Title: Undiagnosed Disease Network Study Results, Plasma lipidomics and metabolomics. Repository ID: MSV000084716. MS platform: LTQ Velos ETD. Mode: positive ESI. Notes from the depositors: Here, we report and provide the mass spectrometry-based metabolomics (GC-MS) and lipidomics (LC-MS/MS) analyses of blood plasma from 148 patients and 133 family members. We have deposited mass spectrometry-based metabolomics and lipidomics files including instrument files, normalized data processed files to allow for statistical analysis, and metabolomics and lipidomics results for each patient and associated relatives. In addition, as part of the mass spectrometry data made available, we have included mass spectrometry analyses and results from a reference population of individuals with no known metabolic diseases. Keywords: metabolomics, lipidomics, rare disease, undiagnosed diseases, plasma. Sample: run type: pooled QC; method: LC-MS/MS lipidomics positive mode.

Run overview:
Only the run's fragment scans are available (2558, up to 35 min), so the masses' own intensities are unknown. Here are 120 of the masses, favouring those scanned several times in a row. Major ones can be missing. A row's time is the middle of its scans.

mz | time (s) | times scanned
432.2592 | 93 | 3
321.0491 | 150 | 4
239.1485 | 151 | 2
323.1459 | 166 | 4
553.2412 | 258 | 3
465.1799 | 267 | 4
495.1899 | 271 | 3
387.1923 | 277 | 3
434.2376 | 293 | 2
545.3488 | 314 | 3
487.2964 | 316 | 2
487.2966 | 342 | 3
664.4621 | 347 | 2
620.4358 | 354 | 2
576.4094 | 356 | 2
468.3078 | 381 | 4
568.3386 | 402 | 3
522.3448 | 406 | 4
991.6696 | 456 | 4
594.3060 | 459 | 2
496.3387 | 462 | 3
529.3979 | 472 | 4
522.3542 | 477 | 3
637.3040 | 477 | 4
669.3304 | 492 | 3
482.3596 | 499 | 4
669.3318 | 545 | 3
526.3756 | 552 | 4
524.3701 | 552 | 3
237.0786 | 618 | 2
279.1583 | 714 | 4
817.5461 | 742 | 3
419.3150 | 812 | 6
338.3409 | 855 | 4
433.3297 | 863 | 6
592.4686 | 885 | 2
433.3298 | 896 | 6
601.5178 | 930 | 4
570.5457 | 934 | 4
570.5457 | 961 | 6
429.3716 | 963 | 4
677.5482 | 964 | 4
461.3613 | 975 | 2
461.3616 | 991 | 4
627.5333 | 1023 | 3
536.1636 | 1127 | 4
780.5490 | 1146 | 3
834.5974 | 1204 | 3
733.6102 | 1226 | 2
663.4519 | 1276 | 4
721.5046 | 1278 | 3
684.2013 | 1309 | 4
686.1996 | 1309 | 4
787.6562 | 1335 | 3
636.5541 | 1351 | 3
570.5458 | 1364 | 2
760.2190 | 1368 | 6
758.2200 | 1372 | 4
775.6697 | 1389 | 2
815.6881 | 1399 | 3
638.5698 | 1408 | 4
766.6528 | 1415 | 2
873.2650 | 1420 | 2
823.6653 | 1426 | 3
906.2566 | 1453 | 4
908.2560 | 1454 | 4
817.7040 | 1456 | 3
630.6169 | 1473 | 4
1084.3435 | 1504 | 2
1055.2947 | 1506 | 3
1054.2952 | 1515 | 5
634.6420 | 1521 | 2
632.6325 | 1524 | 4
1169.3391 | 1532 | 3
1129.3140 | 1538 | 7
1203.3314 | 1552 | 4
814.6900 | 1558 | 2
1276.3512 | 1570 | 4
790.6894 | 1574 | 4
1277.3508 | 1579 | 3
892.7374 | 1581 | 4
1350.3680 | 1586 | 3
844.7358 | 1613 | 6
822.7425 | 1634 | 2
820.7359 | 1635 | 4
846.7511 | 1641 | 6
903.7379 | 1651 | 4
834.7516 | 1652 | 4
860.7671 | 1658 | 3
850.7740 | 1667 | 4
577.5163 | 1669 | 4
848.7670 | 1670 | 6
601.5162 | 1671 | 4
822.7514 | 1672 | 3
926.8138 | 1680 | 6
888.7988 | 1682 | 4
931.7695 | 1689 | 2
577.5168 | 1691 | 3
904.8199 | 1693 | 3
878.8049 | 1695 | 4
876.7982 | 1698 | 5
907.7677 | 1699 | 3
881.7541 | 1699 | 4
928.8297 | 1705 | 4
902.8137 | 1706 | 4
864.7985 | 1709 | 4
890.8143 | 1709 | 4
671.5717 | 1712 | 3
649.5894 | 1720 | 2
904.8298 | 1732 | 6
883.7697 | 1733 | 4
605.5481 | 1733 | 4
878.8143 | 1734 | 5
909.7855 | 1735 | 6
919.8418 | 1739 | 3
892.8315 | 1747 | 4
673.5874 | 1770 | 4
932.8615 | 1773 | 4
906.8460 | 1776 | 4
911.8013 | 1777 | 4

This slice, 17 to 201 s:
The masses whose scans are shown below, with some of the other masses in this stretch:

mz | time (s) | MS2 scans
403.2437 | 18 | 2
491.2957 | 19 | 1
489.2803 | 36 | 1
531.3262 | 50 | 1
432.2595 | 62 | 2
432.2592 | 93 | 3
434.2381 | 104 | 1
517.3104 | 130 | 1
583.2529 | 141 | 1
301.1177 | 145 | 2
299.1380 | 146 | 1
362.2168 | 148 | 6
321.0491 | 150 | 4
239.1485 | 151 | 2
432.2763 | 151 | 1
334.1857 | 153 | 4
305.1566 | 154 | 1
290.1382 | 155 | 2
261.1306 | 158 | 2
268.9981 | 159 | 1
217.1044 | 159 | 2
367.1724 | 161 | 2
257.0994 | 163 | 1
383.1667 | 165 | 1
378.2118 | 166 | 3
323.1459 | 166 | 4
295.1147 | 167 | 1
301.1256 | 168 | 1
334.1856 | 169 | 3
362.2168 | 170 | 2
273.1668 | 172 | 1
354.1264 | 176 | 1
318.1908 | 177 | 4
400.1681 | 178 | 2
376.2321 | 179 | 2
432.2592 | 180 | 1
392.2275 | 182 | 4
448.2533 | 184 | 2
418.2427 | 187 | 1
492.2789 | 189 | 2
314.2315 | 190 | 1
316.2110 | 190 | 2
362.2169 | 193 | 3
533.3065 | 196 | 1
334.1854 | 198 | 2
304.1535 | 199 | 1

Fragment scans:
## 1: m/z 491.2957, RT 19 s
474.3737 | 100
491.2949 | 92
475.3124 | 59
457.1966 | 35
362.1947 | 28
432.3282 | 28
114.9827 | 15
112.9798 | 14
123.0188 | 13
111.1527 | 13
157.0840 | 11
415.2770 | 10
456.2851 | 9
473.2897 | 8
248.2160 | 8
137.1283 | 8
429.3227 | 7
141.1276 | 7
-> Low-mass fragments fit 141.1276 C9H17O+, 123.0188 C5H3N2O2+. No formula scored well. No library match.

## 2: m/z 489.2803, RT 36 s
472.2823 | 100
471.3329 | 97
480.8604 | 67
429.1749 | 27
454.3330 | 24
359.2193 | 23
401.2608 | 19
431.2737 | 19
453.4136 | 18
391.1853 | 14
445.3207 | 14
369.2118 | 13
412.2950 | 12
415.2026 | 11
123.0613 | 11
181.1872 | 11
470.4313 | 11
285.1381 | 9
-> Best ion formula, uncertain: C26H42NaO7+.

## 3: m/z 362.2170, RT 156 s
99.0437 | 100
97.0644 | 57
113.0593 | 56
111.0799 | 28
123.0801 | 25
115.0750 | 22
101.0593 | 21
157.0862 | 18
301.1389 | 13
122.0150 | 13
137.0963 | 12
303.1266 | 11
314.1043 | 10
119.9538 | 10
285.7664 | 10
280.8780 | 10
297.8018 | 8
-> Likely formula C17H28O7 ([M+NH4]+, ion C17H32NO7+). Confidence 0.77.
Peak assignments:
- 97.0644 C6H9O+
- 99.0437 C5H7O2+
- 101.0593 C5H9O2+
- 111.0799 C7H11O+
- 113.0593 C6H9O2+
- 115.0750 C6H11O2+
- 123.0801 C8H11O+
- 137.0963 C9H13O+
- 157.0862 C8H13O3+

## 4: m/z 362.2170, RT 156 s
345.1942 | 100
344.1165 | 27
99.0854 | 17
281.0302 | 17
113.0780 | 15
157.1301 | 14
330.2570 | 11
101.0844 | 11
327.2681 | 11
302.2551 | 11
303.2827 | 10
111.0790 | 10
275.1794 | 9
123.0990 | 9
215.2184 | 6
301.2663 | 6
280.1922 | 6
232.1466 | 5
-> Composition C17H32NO7+; not identified further. A better scan would help confirm this.

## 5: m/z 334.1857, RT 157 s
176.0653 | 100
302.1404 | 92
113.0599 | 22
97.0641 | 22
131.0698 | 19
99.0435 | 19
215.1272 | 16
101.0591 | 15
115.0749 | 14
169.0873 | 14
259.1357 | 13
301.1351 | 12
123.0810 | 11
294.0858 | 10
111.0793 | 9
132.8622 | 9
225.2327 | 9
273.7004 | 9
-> Low-mass fragments fit 131.0698 C6H11O3+, 115.0749 C6H11O2+, 113.0599 C6H9O2+. No formula scored well. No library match.

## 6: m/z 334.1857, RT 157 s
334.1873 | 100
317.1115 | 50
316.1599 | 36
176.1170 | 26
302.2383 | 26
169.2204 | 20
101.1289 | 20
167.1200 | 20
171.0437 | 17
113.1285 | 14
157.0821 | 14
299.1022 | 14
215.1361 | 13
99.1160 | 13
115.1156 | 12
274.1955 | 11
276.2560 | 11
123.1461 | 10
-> Best ion formula, uncertain: C15H28NO7+. A better scan would help confirm this.

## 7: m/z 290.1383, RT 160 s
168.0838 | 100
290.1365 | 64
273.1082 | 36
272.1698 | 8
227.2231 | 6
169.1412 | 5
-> Best ion formula, uncertain: C16H20NO4+. A better scan would help confirm this.

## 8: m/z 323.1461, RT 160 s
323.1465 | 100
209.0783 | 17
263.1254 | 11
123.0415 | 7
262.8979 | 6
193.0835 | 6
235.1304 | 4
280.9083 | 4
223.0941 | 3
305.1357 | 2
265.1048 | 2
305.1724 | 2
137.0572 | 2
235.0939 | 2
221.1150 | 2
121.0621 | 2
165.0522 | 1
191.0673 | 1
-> Likely formula C15H24O6 ([M+Na]+, ion C15H24NaO6+). Confidence 0.75.
Peak assignments:
- 121.0621 C6H10NaO+
- 123.0415 C5H8NaO2+
- 137.0572 C6H10NaO2+
- 165.0522 C7H10NaO3+
- 191.0673 C9H12NaO3+
- 193.0835 C9H14NaO3+
- 209.0783 C9H14NaO4+
- 221.1150 C11H18NaO3+
- 223.0941 C10H16NaO4+
- 235.0939 C11H16NaO4+ loss of C4H8O2
- 235.1304 C12H20NaO3+ loss of C3H4O3
- 263.1254 C13H20NaO4+ loss of C2H4O2
- 265.1048 C12H18NaO5+ loss of C3H6O
- 305.1357 C15H22NaO5+ loss of H2O
- 323.1465 precursor

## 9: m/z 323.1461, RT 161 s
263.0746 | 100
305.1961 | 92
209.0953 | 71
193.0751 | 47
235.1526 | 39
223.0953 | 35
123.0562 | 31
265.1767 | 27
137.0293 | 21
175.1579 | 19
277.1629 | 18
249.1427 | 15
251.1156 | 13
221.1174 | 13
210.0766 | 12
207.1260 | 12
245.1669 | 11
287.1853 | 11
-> Best ion formula, uncertain: C15H24NaO6+. A better scan would help confirm this.

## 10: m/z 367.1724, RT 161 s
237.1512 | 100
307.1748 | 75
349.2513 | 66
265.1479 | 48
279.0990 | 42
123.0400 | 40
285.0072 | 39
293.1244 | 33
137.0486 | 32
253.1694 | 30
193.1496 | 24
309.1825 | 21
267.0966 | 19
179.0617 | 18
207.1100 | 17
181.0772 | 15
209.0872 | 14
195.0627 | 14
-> Best ion formula, uncertain: C17H28NaO7+. A better scan would help confirm this. Much of the strong signal is not assigned to this ion.

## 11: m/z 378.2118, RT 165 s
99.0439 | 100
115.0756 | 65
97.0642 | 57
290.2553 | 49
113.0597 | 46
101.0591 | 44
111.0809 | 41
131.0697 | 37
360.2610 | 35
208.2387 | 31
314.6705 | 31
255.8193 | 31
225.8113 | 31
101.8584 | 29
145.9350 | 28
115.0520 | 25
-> Low-mass fragments fit 131.0697 C6H11O3+, 115.0756 C6H11O2+, 113.0597 C6H9O2+, 111.0809 C7H11O+, 99.0439 C5H7O2+. Formula candidates: C17H32NO8+ 0.40. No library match.

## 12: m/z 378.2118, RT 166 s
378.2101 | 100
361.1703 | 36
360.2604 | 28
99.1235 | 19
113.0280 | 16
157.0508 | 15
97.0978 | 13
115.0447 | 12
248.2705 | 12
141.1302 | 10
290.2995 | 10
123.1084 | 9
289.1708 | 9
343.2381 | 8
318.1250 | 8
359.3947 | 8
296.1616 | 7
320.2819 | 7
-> Low-mass fragments fit 157.0508 C8H5N4+. No formula scored well. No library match.

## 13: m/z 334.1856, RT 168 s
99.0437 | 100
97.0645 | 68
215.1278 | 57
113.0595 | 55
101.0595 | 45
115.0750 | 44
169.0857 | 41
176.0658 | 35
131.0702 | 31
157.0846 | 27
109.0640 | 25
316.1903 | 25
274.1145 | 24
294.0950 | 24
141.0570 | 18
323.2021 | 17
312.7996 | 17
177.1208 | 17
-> Likely formula C15H24O7 ([M+NH4]+, ion C15H28NO7+). A better scan would help confirm this. Confidence 0.72.
Peak assignments:
- 97.0645 C6H9O+
- 99.0437 C5H7O2+
- 101.0595 C5H9O2+
- 109.0640 C7H9O+
- 113.0595 C6H9O2+
- 115.0750 C6H11O2+
- 131.0702 C6H11O3+
- 169.0857 C9H13O3+
- 215.1278 C11H19O4+

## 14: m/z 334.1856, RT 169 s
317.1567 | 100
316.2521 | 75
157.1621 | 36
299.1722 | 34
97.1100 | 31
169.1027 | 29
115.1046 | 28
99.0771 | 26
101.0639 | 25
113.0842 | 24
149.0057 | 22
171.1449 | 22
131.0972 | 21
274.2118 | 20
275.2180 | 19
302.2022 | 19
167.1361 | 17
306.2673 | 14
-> Best ion formula, uncertain: C15H28NO7+. A better scan would help confirm this.

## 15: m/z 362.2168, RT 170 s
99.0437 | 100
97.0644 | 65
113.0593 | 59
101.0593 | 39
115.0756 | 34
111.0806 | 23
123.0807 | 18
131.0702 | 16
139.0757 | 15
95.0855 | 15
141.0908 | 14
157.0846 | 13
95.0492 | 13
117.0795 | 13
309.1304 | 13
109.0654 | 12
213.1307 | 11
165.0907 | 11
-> Likely formula C17H28O7 ([M+NH4]+, ion C17H32NO7+). Confidence 0.77.
Peak assignments:
- 95.0492 C6H7O+
- 95.0855 C7H11+
- 97.0644 C6H9O+
- 99.0437 C5H7O2+
- 101.0593 C5H9O2+
- 109.0654 C7H9O+
- 111.0806 C7H11O+
- 113.0593 C6H9O2+
- 115.0756 C6H11O2+
- 123.0807 C8H11O+
- 131.0702 C6H11O3+
- 139.0757 C8H11O2+
- 141.0908 C8H13O2+
- 157.0846 C8H13O3+
- 165.0907 C10H13O2+

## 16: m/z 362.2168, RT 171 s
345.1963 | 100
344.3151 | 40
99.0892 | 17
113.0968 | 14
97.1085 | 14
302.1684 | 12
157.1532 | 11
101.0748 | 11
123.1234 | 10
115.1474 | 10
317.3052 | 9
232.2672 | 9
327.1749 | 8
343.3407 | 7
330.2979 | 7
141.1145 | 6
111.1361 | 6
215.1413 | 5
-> Composition C17H32NO7+; not identified further. A better scan would help confirm this.

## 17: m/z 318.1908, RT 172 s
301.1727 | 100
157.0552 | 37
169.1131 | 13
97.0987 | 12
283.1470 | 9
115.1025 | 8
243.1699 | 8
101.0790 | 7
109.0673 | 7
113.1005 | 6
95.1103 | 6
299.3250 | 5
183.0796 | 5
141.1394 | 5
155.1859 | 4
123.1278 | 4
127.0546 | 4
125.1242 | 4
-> Composition C15H28NO6+; not identified further. A better scan would help confirm this. Much of the strong signal is not assigned to this ion.

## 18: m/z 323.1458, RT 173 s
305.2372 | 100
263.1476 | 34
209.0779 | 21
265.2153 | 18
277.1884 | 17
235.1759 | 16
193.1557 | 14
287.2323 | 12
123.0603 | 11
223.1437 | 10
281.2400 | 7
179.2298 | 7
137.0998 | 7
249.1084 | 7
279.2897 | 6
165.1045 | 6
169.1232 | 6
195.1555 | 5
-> Best ion formula, uncertain: C15H24NaO6+. A better scan would help confirm this. Much of the strong signal is not assigned to this ion.

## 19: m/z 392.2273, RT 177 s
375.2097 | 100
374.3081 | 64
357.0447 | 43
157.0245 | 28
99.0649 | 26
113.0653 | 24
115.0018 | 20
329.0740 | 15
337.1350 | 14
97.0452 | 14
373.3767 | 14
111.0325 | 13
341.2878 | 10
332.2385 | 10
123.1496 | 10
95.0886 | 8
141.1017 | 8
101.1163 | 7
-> Low-mass fragments fit 141.1017 C7H13N2O+, 115.0018 C4H3O4+. No formula scored well. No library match.

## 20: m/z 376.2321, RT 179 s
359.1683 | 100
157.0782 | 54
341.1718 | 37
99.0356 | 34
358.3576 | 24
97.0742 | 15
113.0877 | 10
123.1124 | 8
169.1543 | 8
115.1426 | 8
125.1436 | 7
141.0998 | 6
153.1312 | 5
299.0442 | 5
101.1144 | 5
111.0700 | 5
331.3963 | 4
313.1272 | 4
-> Best ion formula, uncertain: C18H34NO7+. This ion alone may not settle the call. Much of the strong signal is not assigned to this ion.

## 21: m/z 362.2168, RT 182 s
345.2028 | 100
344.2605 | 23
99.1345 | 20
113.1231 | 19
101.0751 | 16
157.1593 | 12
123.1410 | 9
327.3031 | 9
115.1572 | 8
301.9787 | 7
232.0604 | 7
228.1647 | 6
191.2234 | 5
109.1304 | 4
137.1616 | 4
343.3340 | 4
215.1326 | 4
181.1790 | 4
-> Composition C17H32NO7+; not identified further. A better scan would help confirm this. Much of the strong signal is not assigned to this ion.

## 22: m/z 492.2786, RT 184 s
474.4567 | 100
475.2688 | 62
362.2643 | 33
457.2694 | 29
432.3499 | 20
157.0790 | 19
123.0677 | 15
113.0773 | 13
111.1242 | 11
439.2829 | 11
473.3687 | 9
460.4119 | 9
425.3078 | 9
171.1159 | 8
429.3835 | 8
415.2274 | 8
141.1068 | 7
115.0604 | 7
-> Composition C23H42NO10+; not identified further. A better scan would help confirm this.

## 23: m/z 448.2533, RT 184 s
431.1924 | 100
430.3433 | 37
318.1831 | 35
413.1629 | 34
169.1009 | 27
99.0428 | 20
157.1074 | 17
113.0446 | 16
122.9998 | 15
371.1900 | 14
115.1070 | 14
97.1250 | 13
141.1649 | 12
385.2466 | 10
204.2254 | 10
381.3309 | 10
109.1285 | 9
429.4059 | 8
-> Low-mass fragments fit 169.1009 C13H13+, 157.1074 C6H13N4O+. No formula scored well. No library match.

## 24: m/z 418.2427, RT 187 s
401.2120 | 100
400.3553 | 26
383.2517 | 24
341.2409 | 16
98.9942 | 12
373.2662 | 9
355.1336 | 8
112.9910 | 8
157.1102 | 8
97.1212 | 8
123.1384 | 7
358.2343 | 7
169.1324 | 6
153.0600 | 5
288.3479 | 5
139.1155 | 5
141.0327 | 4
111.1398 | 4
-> Best ion formula, uncertain: C20H36NO8+. A better scan would help confirm this.

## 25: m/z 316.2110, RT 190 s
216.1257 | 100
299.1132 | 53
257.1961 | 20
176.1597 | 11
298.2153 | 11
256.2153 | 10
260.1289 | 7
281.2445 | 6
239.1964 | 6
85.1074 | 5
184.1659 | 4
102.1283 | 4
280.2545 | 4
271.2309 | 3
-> Best ion formula, uncertain: C16H30NO5+. A better scan would help confirm this. Much of the strong signal is not assigned to this ion.

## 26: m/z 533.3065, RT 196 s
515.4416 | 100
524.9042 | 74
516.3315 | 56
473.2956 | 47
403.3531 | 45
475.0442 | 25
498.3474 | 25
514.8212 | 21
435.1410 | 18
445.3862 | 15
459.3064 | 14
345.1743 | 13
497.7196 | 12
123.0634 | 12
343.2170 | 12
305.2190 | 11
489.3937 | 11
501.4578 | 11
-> Best ion formula, uncertain: C28H46NaO8+. A better scan would help confirm this. Much of the strong signal is not assigned to this ion.

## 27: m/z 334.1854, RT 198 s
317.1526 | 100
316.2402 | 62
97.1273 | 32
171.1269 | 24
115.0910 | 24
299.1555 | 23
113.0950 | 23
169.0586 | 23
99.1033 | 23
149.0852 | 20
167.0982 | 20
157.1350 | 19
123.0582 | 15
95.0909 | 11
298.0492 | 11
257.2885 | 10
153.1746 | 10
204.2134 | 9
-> Composition C15H28NO7+; not identified further. A better scan would help confirm this. Much of the strong signal is not assigned to this ion.

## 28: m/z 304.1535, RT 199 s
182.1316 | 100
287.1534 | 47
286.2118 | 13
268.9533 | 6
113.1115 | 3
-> Composition C17H22NO4+; not identified further. A better scan would help confirm this.

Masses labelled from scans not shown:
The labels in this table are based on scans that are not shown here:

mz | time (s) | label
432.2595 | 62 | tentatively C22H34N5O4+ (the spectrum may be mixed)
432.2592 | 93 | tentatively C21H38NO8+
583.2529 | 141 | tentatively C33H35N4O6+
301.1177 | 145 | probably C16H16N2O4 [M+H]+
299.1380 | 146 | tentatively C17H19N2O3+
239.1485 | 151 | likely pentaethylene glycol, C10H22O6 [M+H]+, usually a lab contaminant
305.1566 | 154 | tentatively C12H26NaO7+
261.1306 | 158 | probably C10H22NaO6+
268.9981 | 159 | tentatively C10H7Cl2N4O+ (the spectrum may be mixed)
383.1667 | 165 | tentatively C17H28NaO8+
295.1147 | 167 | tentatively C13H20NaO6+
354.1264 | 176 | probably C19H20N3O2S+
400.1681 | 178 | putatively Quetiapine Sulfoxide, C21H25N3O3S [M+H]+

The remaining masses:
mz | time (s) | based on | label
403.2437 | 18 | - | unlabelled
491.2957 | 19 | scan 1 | unlabelled
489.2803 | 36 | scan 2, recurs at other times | tentatively C26H42NaO7+ (perhaps background, or a peak's tail)
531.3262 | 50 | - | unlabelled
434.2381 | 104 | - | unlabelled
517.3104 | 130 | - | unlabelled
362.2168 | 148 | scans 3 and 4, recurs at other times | probably C17H28O7 [M+NH4]+ (perhaps background, or a peak's tail)
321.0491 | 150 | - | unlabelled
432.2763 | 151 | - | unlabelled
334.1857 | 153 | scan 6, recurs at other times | tentatively C15H28NO7+ (perhaps background, or a peak's tail)
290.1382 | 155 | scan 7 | tentatively C16H20NO4+
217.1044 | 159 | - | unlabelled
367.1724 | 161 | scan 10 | tentatively C17H28NaO7+ (the spectrum may be mixed)
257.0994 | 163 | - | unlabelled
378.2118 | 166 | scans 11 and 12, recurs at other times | unlabelled (perhaps background, or a peak's tail)
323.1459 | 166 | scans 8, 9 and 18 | probably C15H24O6 [M+Na]+
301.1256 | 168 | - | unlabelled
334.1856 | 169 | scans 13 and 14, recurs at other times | probably C15H24O7 [M+NH4]+ (perhaps background, or a peak's tail)
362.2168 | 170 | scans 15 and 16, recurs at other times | probably C17H28O7 [M+NH4]+ (perhaps background, or a peak's tail)
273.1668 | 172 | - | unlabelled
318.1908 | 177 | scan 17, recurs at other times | probably C15H28NO6+ (the spectrum may be mixed) (perhaps background, or a peak's tail)
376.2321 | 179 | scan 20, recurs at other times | tentatively C18H34NO7+ (the spectrum may be mixed) (perhaps background, or a peak's tail)
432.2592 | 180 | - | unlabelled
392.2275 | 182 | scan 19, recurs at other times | unlabelled (perhaps background, or a peak's tail)
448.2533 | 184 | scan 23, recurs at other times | unlabelled (perhaps background, or a peak's tail)
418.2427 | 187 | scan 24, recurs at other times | tentatively C20H36NO8+ (perhaps background, or a peak's tail)
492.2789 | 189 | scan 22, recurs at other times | probably C23H42NO10+ (perhaps background, or a peak's tail)
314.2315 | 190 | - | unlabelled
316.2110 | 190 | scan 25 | tentatively C16H30NO5+ (the spectrum may be mixed)
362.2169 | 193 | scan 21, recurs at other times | probably C17H32NO7+ (the spectrum may be mixed) (perhaps background, or a peak's tail)
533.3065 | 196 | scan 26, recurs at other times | tentatively C28H46NaO8+ (the spectrum may be mixed) (perhaps background, or a peak's tail)
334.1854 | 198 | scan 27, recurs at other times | probably C15H28NO7+ (the spectrum may be mixed) (perhaps background, or a peak's tail)
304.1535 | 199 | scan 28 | probably C17H22NO4+